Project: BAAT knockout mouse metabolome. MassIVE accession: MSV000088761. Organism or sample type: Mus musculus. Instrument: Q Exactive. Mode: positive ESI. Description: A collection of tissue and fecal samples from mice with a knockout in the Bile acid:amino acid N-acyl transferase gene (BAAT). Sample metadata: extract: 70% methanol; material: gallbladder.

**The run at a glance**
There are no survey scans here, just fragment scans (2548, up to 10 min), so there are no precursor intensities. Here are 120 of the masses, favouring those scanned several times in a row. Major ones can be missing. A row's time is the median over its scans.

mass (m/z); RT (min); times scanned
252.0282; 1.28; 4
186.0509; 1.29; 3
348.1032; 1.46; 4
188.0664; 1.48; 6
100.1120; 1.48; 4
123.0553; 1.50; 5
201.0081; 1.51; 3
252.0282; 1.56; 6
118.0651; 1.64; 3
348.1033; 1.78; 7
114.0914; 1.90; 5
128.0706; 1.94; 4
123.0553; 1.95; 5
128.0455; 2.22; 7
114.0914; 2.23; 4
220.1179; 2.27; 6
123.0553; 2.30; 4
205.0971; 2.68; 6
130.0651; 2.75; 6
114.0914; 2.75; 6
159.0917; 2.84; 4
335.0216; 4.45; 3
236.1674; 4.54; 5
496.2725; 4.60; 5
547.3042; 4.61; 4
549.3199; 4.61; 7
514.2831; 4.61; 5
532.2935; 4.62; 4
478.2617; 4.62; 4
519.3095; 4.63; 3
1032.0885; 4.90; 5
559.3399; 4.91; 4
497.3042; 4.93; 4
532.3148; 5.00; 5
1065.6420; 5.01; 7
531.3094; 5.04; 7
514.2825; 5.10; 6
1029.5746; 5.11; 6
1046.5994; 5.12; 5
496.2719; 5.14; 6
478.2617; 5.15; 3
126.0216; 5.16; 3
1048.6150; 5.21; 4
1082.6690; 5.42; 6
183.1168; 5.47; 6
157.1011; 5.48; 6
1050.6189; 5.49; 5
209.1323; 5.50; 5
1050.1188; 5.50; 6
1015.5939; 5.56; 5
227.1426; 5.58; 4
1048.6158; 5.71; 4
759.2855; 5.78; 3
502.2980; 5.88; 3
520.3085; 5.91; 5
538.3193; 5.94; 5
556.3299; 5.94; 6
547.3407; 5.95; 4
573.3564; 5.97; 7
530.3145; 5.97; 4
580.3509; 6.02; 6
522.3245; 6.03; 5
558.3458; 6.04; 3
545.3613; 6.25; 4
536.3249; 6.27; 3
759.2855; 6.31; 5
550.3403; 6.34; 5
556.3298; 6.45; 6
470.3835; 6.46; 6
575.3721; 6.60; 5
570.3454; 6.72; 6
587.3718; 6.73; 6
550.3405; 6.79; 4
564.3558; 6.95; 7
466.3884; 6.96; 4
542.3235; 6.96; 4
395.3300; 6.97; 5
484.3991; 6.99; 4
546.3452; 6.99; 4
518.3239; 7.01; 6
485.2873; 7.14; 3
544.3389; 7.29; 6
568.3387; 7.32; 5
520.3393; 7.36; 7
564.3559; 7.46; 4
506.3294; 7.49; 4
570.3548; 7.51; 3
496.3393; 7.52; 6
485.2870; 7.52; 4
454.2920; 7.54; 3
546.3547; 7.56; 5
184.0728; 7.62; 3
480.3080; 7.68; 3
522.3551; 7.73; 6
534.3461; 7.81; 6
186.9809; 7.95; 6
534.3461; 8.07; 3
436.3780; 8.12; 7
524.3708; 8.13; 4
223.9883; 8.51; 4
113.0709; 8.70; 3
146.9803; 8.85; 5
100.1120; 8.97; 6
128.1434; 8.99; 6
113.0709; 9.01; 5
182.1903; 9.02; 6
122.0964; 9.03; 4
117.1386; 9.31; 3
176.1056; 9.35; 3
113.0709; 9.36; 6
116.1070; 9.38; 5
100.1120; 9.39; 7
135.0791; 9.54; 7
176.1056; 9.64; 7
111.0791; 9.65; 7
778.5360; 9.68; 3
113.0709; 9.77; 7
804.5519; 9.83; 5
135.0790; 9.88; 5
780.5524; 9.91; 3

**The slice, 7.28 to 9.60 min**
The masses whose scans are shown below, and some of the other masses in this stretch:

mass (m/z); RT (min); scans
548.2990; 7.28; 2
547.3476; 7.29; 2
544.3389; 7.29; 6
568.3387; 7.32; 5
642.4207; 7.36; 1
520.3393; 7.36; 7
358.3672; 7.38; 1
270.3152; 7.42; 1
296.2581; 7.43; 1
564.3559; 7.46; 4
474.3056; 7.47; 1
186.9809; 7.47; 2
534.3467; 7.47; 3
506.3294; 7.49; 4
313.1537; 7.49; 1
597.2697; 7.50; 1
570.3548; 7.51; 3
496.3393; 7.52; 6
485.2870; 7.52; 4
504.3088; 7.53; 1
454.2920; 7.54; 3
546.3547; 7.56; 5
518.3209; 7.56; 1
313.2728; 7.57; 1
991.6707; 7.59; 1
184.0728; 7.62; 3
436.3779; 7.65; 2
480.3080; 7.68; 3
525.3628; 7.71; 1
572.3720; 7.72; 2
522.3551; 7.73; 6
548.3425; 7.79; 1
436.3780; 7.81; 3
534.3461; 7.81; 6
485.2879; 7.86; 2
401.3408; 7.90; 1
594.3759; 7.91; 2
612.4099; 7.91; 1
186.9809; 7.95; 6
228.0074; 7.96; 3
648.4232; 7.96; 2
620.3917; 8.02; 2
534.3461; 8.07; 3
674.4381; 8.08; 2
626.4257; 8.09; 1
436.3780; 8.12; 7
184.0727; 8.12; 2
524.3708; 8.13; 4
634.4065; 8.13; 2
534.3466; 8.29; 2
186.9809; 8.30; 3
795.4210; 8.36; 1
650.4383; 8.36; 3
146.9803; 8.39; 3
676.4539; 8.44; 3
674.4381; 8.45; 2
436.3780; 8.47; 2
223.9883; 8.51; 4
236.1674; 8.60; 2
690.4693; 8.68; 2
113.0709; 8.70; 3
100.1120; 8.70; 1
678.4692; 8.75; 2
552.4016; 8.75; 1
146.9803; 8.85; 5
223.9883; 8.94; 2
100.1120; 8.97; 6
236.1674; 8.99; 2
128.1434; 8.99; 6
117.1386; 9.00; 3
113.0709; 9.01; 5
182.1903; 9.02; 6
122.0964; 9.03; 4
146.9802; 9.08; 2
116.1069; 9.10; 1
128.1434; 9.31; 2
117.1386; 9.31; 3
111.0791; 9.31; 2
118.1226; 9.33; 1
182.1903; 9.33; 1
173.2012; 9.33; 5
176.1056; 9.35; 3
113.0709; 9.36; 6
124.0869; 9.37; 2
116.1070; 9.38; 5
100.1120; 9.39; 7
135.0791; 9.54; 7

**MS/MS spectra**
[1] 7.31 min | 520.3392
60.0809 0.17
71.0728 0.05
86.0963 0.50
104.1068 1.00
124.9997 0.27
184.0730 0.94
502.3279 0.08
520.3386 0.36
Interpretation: LPC 18:2, C26H50NO7P, [M+H]+; lysophosphatidylcholine by its class-specific fragments.
Peak assignments:
  60.0809 C3H10N+
  86.0963 C5H12N+
  104.1068 C5H14NO+
  124.9997 C2H6O4P+
  184.0730 C5H15NO4P+
  502.3279 C26H49NO6P+ (H2O lost)
  520.3386 C26H51NO7P+ (precursor)

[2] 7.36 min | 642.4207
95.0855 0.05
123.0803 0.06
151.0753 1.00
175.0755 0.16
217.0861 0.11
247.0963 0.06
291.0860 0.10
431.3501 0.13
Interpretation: Likely formula C34H56O10 ([M+NH4]+, ion C34H60NO10+). Class: Prenol lipids.
Peak assignments:
  95.0855 C7H11+
  123.0803 C8H11O+
  151.0753 C9H11O2+
  175.0755 C11H11O2+
  217.0861 C13H13O3+
  247.0963 C14H15O4+
  291.0860 C15H15O6+
  431.3501 C28H47O3+

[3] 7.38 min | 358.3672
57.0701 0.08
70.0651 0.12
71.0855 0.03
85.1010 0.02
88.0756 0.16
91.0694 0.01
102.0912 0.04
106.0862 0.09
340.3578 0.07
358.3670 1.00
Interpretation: Ion formula C22H48NO2+; adduct and structure open.
Peak assignments:
  57.0701 C4H9+
  71.0855 C5H11+
  85.1010 C6H13+
  340.3578 C22H46NO+ (H2O lost)
  358.3670 C22H48NO2+ (precursor)

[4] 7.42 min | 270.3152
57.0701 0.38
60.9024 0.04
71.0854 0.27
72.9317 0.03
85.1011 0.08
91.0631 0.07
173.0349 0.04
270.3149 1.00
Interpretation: Ion formula C18H40N+; adduct and structure open.
Peak assignments:
  57.0701 C4H9+
  71.0854 C5H11+
  85.1011 C6H13+
  270.3149 C18H40N+ (precursor)

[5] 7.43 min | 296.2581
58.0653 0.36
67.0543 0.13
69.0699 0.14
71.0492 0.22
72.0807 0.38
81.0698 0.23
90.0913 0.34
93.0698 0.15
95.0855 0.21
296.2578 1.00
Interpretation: Ion formula C18H34NO2+; adduct and structure open.
Peak assignments:
  58.0653 C3H8N+
  67.0543 C5H7+
  69.0699 C5H9+
  71.0492 C4H7O+
  72.0807 C4H10N+
  81.0698 C6H9+
  90.0913 C4H12NO+
  93.0698 C7H9+
  95.0855 C7H11+
  296.2578 C18H34NO2+ (precursor)

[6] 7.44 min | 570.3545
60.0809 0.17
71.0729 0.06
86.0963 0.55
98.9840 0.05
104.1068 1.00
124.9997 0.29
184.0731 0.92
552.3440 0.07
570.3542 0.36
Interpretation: Lipid: LPC 22:5 (C30H52NO7P, [M+H]+).
Peak assignments:
  60.0809 C3H10N+
  86.0963 C5H12N+
  98.9840 H4O4P+
  104.1068 C5H14NO+
  124.9997 C2H6O4P+
  184.0731 C5H15NO4P+
  552.3440 C30H51NO6P+ (H2O lost)
  570.3542 C30H53NO7P+ (precursor)

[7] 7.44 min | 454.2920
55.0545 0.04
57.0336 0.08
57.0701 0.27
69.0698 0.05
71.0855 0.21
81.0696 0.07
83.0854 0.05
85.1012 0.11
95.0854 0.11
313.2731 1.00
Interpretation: Level 3: LPE 16:0 | C21H44NO7P | [M+H]+. The spectrum gives chain length, not branching or attachment site.
Peak assignments:
  55.0545 C4H7+
  57.0336 C3H5O+
  57.0701 C4H9+
  69.0698 C5H9+
  71.0855 C5H11+
  81.0696 C6H9+
  83.0854 C6H11+
  85.1012 C6H13+
  95.0854 C7H11+
  313.2731 C19H37O3+

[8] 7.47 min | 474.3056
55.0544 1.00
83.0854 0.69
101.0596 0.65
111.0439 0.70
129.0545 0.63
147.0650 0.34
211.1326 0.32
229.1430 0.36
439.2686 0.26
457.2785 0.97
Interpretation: Likely formula C24H40O8 ([M+NH4]+, ion C24H44NO8+).
Chance of each structure for C24H40O8 [M+NH4]+:
  O=C1CCCCC(=O)OCCCCCCOC(=O)CCCCC(=O)OCCCCCCO1 (in silico) 0.20
  none of these 0.80
Peak assignments:
  55.0544 C4H7+
  83.0854 C6H11+
  101.0596 C5H9O2+
  111.0439 C6H7O2+
  129.0545 C6H9O3+
  147.0650 C6H11O4+
  211.1326 C12H19O3+
  229.1430 C12H21O4+
  439.2686 C24H39O7+ (H2O + NH3 lost)
  457.2785 C24H41O8+ (NH3 lost)

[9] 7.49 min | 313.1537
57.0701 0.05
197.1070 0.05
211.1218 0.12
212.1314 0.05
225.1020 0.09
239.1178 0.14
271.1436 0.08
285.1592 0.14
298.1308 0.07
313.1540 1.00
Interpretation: Mass differences fit CO to 285.1592, C2H2O to 271.1436. Low-mass fragments fit 57.0701 C4H9+. No formula scored well. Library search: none.

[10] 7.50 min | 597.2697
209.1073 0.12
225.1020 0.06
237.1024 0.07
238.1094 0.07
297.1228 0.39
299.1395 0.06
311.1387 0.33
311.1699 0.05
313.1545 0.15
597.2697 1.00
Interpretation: Likely formula C34H36N4O6 ([M+H]+, ion C34H37N4O6+).
Chance of each structure for C34H36N4O6 [M+H]+:
  C=CC1=C(C)C(C=c2[nH]c(=Cc3[nH]c(C=C4NC(=O)C(C)=C4C=C)c(C)c3CCC(=O)O)c(CCC(=O)OC)c2C)=NC1=O (in silico) 0.04
  C=CC1=C(C)C(C=c2[nH]c(=Cc3[nH]c(C=C4NC(=O)C(C)=C4C=C)c(C)c3CCC(=O)OC)c(CCC(=O)O)c2C)=NC1=O (in silico) 0.04
  C=CC1=C(C)C(C=c2[nH]c(=Cc3[nH]c(C=C4NC(=O)C(C)=C4C=C)c(C)c3CCC(=O)OC)c(CC(=O)OC)c2C)=NC1=O 0.04
  none of these 0.88
Peak assignments:
  209.1073 C14H13N2+
  225.1020 C14H13N2O+
  237.1024 C15H13N2O+
  238.1094 C15H14N2O+•
  297.1228 C17H17N2O3+
  299.1395 C17H19N2O3+
  311.1387 C18H19N2O3+
  311.1699 C14H23N4O4+
  313.1545 C18H21N2O3+
  597.2697 C34H37N4O6+ (precursor)

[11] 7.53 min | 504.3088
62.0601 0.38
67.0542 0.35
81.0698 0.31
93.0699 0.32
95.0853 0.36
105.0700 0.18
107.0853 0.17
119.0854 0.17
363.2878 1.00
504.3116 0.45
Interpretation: Ion formula C25H47NO7P+; adduct and structure open. Class: Glycerophospholipids.
Peak assignments:
  62.0601 C2H8NO+
  67.0542 C5H7+
  81.0698 C6H9+
  93.0699 C7H9+
  95.0853 C7H11+
  105.0700 C8H9+
  107.0853 C8H11+
  119.0854 C9H11+
  363.2878 C23H39O3+
  504.3116 C25H47NO7P+ (precursor)

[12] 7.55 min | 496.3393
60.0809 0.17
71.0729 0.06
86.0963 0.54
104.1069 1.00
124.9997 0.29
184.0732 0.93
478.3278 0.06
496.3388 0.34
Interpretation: Level 3: LPC 16:0 | C24H50NO7P | [M+H]+.
Peak assignments:
  60.0809 C3H10N+
  86.0963 C5H12N+
  104.1069 C5H14NO+
  124.9997 C2H6O4P+
  184.0732 C5H15NO4P+
  478.3278 C24H49NO6P+ (H2O lost)
  496.3388 C24H51NO7P+ (precursor)

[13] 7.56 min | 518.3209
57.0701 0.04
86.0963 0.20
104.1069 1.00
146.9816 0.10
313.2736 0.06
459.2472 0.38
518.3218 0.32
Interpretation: Elutes with scan 12, and the two masses fit one molecule, C24H50NO7P, as [M+H]+ there and [M+Na]+ here. Lipid LPC 16:0 (C24H50NO7P, [M+Na]+), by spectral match.
Peak assignments:
  57.0701 C4H9+
  86.0963 C5H12N+
  104.1069 C5H14NO+
  146.9816 C2H5NaO4P+
  313.2736 C19H37O3+
  459.2472 C21H41NaO7P+ (C3H9N lost)
  518.3218 C24H50NNaO7P+ (precursor)

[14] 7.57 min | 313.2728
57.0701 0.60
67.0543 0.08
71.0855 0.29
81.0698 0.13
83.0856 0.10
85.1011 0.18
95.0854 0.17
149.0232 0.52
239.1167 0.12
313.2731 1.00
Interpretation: Ion formula C19H37O3+; adduct and structure open. Possibly formed in the source.
Peak assignments:
  57.0701 C4H9+
  67.0543 C5H7+
  71.0855 C5H11+
  81.0698 C6H9+
  83.0856 C6H11+
  85.1011 C6H13+
  95.0854 C7H11+
  313.2731 C19H37O3+ (precursor)

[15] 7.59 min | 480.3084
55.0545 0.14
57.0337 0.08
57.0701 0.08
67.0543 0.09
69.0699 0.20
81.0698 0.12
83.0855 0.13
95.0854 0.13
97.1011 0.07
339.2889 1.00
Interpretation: Level 3: LPE 18:1 | C23H46NO7P | [M+H]+.
Peak assignments:
  55.0545 C4H7+
  57.0337 C3H5O+
  57.0701 C4H9+
  67.0543 C5H7+
  69.0699 C5H9+
  81.0698 C6H9+
  83.0855 C6H11+
  95.0854 C7H11+
  97.1011 C7H13+
  339.2889 C21H39O3+

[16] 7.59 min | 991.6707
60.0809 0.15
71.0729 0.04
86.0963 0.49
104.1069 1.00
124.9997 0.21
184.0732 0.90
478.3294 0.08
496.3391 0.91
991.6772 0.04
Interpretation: Elutes with scan 12, and the two masses fit one molecule, C24H50NO7P, as [M+H]+ there and [2M+H]+ here. So this ion is probably C48H101N2O14P2+.
Peak assignments:
  60.0809 C3H10N+
  86.0963 C5H12N+
  104.1069 C5H14NO+
  124.9997 C2H6O4P+
  184.0732 C5H15NO4P+
  496.3391 C24H51NO7P+
  991.6772 C48H101N2O14P2+ (precursor)

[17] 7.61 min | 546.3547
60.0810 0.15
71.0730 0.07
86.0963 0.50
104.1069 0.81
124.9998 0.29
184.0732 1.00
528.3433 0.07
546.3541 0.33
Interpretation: Ion formula C28H53NO7P+; adduct and structure open. Class: Glycerophospholipids.
Peak assignments:
  60.0810 C3H10N+
  86.0963 C5H12N+
  104.1069 C5H14NO+
  124.9998 C2H6O4P+
  184.0732 C5H15NO4P+
  528.3433 C28H51NO6P+ (H2O lost)
  546.3541 C28H53NO7P+ (precursor)

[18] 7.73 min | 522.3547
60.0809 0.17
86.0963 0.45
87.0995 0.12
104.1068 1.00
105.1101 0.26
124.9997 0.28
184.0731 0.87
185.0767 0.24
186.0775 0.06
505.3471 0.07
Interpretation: lysophosphatidylcholine; LPC 18:1; C26H52NO7P; [M+H]+.
Peak assignments:
  60.0809 C3H10N+
  86.0963 C5H12N+
  104.1068 C5H14NO+
  124.9997 C2H6O4P+
  184.0731 C5H15NO4P+

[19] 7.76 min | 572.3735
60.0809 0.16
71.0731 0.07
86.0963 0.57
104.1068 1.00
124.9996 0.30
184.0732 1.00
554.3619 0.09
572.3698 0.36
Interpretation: [M+H]+ of LPC 22:4, C30H54NO7P.
Peak assignments:
  60.0809 C3H10N+
  86.0963 C5H12N+
  104.1068 C5H14NO+
  124.9996 C2H6O4P+
  184.0732 C5H15NO4P+
  554.3619 C30H53NO6P+ (H2O lost)
  572.3698 C30H55NO7P+ (precursor)

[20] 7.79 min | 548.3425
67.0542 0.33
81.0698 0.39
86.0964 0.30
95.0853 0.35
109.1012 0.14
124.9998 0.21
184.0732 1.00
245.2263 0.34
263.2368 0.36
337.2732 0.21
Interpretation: Low-mass fragments fit 109.1012 C8H13+, 95.0853 C7H11+, 86.0964 C5H12N+, 81.0698 C6H9+, 67.0542 C5H7+. No formula scored well. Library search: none.

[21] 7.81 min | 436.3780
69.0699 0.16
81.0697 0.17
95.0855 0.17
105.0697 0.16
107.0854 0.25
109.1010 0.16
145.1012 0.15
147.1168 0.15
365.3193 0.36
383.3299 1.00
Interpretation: Ion formula C27H50NO3+; adduct and structure open. Class: Steroids and steroid derivatives.
Peak assignments:
  69.0699 C5H9+
  81.0697 C6H9+
  95.0855 C7H11+
  105.0697 C8H9+
  107.0854 C8H11+
  109.1010 C8H13+
  145.1012 C11H13+
  147.1168 C11H15+
  365.3193 C27H41+
  383.3299 C27H43O+ (2 H2O + NH3 lost)

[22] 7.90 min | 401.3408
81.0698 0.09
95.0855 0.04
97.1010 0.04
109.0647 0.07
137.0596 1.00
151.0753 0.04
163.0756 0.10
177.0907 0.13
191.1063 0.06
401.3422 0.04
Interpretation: Ion formula C27H45O2+; adduct and structure open.
Peak assignments:
  81.0698 C6H9+
  95.0855 C7H11+
  97.1010 C7H13+
  109.0647 C7H9O+
  137.0596 C8H9O2+
  151.0753 C9H11O2+
  163.0756 C10H11O2+
  177.0907 C11H13O2+
  191.1063 C12H15O2+
  401.3422 C27H45O2+ (precursor)

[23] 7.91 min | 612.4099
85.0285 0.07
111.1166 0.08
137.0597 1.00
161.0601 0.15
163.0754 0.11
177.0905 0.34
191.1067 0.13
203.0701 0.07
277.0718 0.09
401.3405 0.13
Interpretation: Likely formula C33H54O9 ([M+NH4]+, ion C33H58NO9+).
Peak assignments:
  85.0285 C4H5O2+
  111.1166 C8H15+
  137.0597 C8H9O2+
  161.0601 C10H9O2+
  163.0754 C10H11O2+
  177.0905 C11H13O2+
  191.1067 C12H15O2+
  203.0701 C12H11O3+
  401.3405 C27H45O2+

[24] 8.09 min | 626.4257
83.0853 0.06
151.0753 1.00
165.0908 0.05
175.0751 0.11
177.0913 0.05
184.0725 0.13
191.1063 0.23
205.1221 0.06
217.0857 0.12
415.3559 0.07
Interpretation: Likely formula C34H56O9 ([M+NH4]+, ion C34H60NO9+). Class: Prenol lipids.
Peak assignments:
  83.0853 C6H11+
  151.0753 C9H11O2+
  165.0908 C10H13O2+
  175.0751 C11H11O2+
  177.0913 C11H13O2+
  191.1063 C12H15O2+
  205.1221 C13H17O2+
  217.0857 C13H13O3+
  415.3559 C28H47O2+

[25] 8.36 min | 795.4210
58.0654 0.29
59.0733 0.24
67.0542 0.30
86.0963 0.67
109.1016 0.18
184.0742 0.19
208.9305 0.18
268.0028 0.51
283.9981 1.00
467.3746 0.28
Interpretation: Low-mass fragments fit 109.1016 C8H13+, 86.0963 C5H12N+, 67.0542 C5H7+, 58.0654 C3H8N+. No formula scored well. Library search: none.

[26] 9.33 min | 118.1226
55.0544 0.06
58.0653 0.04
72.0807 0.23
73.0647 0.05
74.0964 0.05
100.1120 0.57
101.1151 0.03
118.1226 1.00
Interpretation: Likely formula C6H15NO ([M+H]+, ion C6H16NO+).
Chance of each structure for C6H15NO [M+H]+:
  N,N-Diethylethanolamine, CCN(CC)CCO 0.38
  3-(ethylamino)butan-2-ol, CCNC(C)C(C)O 0.07
  none of these 0.55
Peak assignments:
  55.0544 C4H7+
  58.0653 C3H8N+ (C3H8O lost)
  72.0807 C4H10N+ (C2H6O lost)
  73.0647 C4H9O+ (C2H7N lost)
  74.0964 C4H12N+ (C2H4O lost)
  100.1120 C6H14N+ (H2O lost)
  118.1226 C6H16NO+ (precursor)

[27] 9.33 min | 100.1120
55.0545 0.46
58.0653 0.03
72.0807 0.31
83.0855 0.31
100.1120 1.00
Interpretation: Ion formula C6H14N+; adduct and structure open. Possibly formed in the source.
Peak assignments:
  55.0545 C4H7+ (C2H7N lost)
  58.0653 C3H8N+ (C3H6 lost)
  72.0807 C4H10N+ (C2H4 lost)
  83.0855 C6H11+ (NH3 lost)
  100.1120 C6H14N+ (precursor)

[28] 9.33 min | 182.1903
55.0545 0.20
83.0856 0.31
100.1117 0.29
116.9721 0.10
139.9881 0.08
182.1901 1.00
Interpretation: Ion formula C12H24N+; adduct and structure open.
Peak assignments:
  55.0545 C4H7+
  83.0856 C6H11+ (C6H13N lost)
  100.1117 C6H14N+ (C6H10 lost)
  182.1901 C12H24N+ (precursor)

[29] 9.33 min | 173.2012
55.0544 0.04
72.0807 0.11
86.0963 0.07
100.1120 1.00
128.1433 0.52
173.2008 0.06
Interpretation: Likely formula C10H24N2 ([M+H]+, ion C10H25N2+).
Chance of each structure for C10H24N2 [M+H]+:
  1-N,1-N,3-N-triethylbutane-1,3-diamine, CCNC(C)CCN(CC)CC 0.13
  none of these 0.87
Peak assignments:
  55.0544 C4H7+
  72.0807 C4H10N+
  86.0963 C5H12N+ (C5H13N lost)
  100.1120 C6H14N+ (C4H11N lost)
  128.1433 C8H18N+ (C2H7N lost)
  173.2008 C10H25N2+ (precursor)

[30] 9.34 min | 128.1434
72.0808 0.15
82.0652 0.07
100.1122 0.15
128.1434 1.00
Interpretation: Ion formula C8H18N+; adduct and structure open.
Peak assignments:
  72.0808 C4H10N+ (C4H8 lost)
  100.1122 C6H14N+ (C2H4 lost)
  128.1434 C8H18N+ (precursor)

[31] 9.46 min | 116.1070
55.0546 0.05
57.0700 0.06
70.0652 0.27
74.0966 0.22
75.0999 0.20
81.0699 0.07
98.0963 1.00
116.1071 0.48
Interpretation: Ion formula C6H14NO+; adduct and structure open.
Peak assignments:
  55.0546 C4H7+ (C2H7NO lost)
  57.0700 C4H9+ (C2H5NO lost)
  70.0652 C4H8N+ (C2H6O lost)
  74.0966 C4H12N+ (C2H2O lost)
  81.0699 C6H9+ (H2O + NH3 lost)
  98.0963 C6H12N+ (H2O lost)
  116.1071 C6H14NO+ (precursor)

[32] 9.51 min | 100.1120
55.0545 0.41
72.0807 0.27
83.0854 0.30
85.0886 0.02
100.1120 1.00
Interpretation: Ion formula C6H14N+; adduct and structure open.
Peak assignments:
  55.0545 C4H7+ (C2H7N lost)
  72.0807 C4H10N+ (C2H4 lost)
  83.0854 C6H11+ (NH3 lost)
  100.1120 C6H14N+ (precursor)

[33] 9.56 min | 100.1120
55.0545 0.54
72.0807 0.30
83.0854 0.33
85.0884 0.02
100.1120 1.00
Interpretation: Ion formula C6H14N+; adduct and structure open.
Peak assignments:
  55.0545 C4H7+ (C2H7N lost)
  72.0807 C4H10N+ (C2H4 lost)
  83.0854 C6H11+ (NH3 lost)
  100.1120 C6H14N+ (precursor)

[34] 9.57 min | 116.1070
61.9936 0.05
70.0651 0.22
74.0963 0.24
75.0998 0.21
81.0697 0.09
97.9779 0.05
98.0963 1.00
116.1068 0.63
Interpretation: Ion formula C6H14NO+; adduct and structure open.
Peak assignments:
  70.0651 C4H8N+ (C2H6O lost)
  74.0963 C4H12N+ (C2H2O lost)
  81.0697 C6H9+ (H2O + NH3 lost)
  98.0963 C6H12N+ (H2O lost)
  116.1068 C6H14NO+ (precursor)

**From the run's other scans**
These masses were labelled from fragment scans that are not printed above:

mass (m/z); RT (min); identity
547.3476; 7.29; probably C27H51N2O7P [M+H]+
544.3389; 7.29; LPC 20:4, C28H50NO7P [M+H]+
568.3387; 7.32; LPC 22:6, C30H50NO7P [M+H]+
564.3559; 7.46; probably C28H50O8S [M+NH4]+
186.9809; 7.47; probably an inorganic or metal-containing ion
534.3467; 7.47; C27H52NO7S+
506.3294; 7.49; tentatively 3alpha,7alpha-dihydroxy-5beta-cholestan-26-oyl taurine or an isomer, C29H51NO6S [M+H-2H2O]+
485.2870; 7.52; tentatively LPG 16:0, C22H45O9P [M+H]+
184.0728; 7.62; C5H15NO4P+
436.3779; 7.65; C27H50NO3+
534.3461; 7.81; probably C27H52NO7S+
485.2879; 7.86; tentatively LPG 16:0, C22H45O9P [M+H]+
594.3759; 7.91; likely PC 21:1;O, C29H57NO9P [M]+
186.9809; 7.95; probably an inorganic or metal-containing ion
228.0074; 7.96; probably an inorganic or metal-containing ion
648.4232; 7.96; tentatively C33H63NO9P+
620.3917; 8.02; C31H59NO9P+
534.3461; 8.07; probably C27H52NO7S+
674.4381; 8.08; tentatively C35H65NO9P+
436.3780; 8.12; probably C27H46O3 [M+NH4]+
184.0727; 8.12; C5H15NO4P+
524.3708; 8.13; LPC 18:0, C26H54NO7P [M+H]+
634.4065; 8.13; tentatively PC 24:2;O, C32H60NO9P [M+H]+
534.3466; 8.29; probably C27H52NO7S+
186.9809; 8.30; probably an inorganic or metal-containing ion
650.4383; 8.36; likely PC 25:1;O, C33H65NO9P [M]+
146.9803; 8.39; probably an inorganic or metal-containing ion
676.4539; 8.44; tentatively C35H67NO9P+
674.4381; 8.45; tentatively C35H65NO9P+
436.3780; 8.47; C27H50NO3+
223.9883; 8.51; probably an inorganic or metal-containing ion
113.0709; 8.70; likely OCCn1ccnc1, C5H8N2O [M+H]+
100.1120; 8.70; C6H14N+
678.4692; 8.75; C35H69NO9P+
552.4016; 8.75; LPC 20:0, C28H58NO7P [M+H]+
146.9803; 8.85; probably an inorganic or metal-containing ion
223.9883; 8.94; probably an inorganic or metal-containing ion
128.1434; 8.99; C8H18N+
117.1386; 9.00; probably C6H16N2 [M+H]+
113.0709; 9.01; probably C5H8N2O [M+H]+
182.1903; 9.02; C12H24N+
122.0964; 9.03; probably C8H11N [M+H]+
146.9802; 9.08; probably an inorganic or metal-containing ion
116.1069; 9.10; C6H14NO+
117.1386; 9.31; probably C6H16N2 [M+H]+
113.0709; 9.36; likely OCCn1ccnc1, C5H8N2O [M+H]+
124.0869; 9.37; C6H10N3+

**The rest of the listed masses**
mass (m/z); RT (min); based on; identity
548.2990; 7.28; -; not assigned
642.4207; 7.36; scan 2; probably C34H56O10 [M+NH4]+
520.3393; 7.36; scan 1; LPC 18:2, C26H50NO7P [M+H]+
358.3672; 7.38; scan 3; C22H48NO2+
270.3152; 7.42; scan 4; C18H40N+
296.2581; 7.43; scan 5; C18H34NO2+
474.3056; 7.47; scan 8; probably C24H40O8 [M+NH4]+
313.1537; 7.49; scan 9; not assigned
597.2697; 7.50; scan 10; probably C34H36N4O6 [M+H]+
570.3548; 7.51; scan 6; LPC 22:5, C30H52NO7P [M+H]+
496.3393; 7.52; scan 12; LPC 16:0, C24H50NO7P [M+H]+
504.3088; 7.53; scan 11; C25H47NO7P+
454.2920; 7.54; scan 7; LPE 16:0, C21H44NO7P [M+H]+
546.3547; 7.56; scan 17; C28H53NO7P+
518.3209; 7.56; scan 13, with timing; probably [M+Na]+ of the molecule that gives 496.3393 (LPC 16:0)
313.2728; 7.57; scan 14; C19H37O3+
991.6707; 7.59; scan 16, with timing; probably [2M+H]+ of the molecule that gives 496.3393 (LPC 16:0)
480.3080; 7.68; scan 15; LPE 18:1, C23H46NO7P [M+H]+
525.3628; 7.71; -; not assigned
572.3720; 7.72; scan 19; LPC 22:4, C30H54NO7P [M+H]+
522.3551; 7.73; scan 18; LPC 18:1, C26H52NO7P [M+H]+
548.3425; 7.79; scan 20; not assigned
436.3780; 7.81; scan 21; C27H50NO3+
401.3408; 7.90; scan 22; C27H45O2+
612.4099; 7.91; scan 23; probably C33H54O9 [M+NH4]+
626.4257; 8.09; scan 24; probably C34H56O9 [M+NH4]+
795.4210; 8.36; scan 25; not assigned
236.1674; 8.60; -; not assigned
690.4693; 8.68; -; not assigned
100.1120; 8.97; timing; probably [M+H-NH3]+ of the molecule that gives 117.1386 (C6H16N2)
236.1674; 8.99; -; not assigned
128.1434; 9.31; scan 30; C8H18N+
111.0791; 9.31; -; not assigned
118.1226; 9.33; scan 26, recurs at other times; probably C6H15NO [M+H]+ (perhaps background, or a peak's tail)
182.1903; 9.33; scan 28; C12H24N+
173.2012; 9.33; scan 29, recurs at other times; probably C10H24N2 [M+H]+ (perhaps background, or a peak's tail)
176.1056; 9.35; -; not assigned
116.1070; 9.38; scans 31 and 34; C6H14NO+
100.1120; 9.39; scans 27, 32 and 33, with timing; probably [M+H-NH3]+ of the molecule that gives 117.1386 (C6H16N2)
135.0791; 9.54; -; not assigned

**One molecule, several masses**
- At 7.52 min, 3 masses probably come from one molecule, LPC 16:0 (C24H50NO7P): 496.3393 [M+H]+, 518.3209 [M+Na]+ and 991.6707 [2M+H]+.
- At 9.00 min, 2 masses probably come from one molecule, C6H16N2: 117.1386 [M+H]+ and 100.1120 [M+H-NH3]+.
- At 9.31 min, 2 masses probably come from one molecule, C6H16N2: 117.1386 [M+H]+ and 100.1120 [M+H-NH3]+.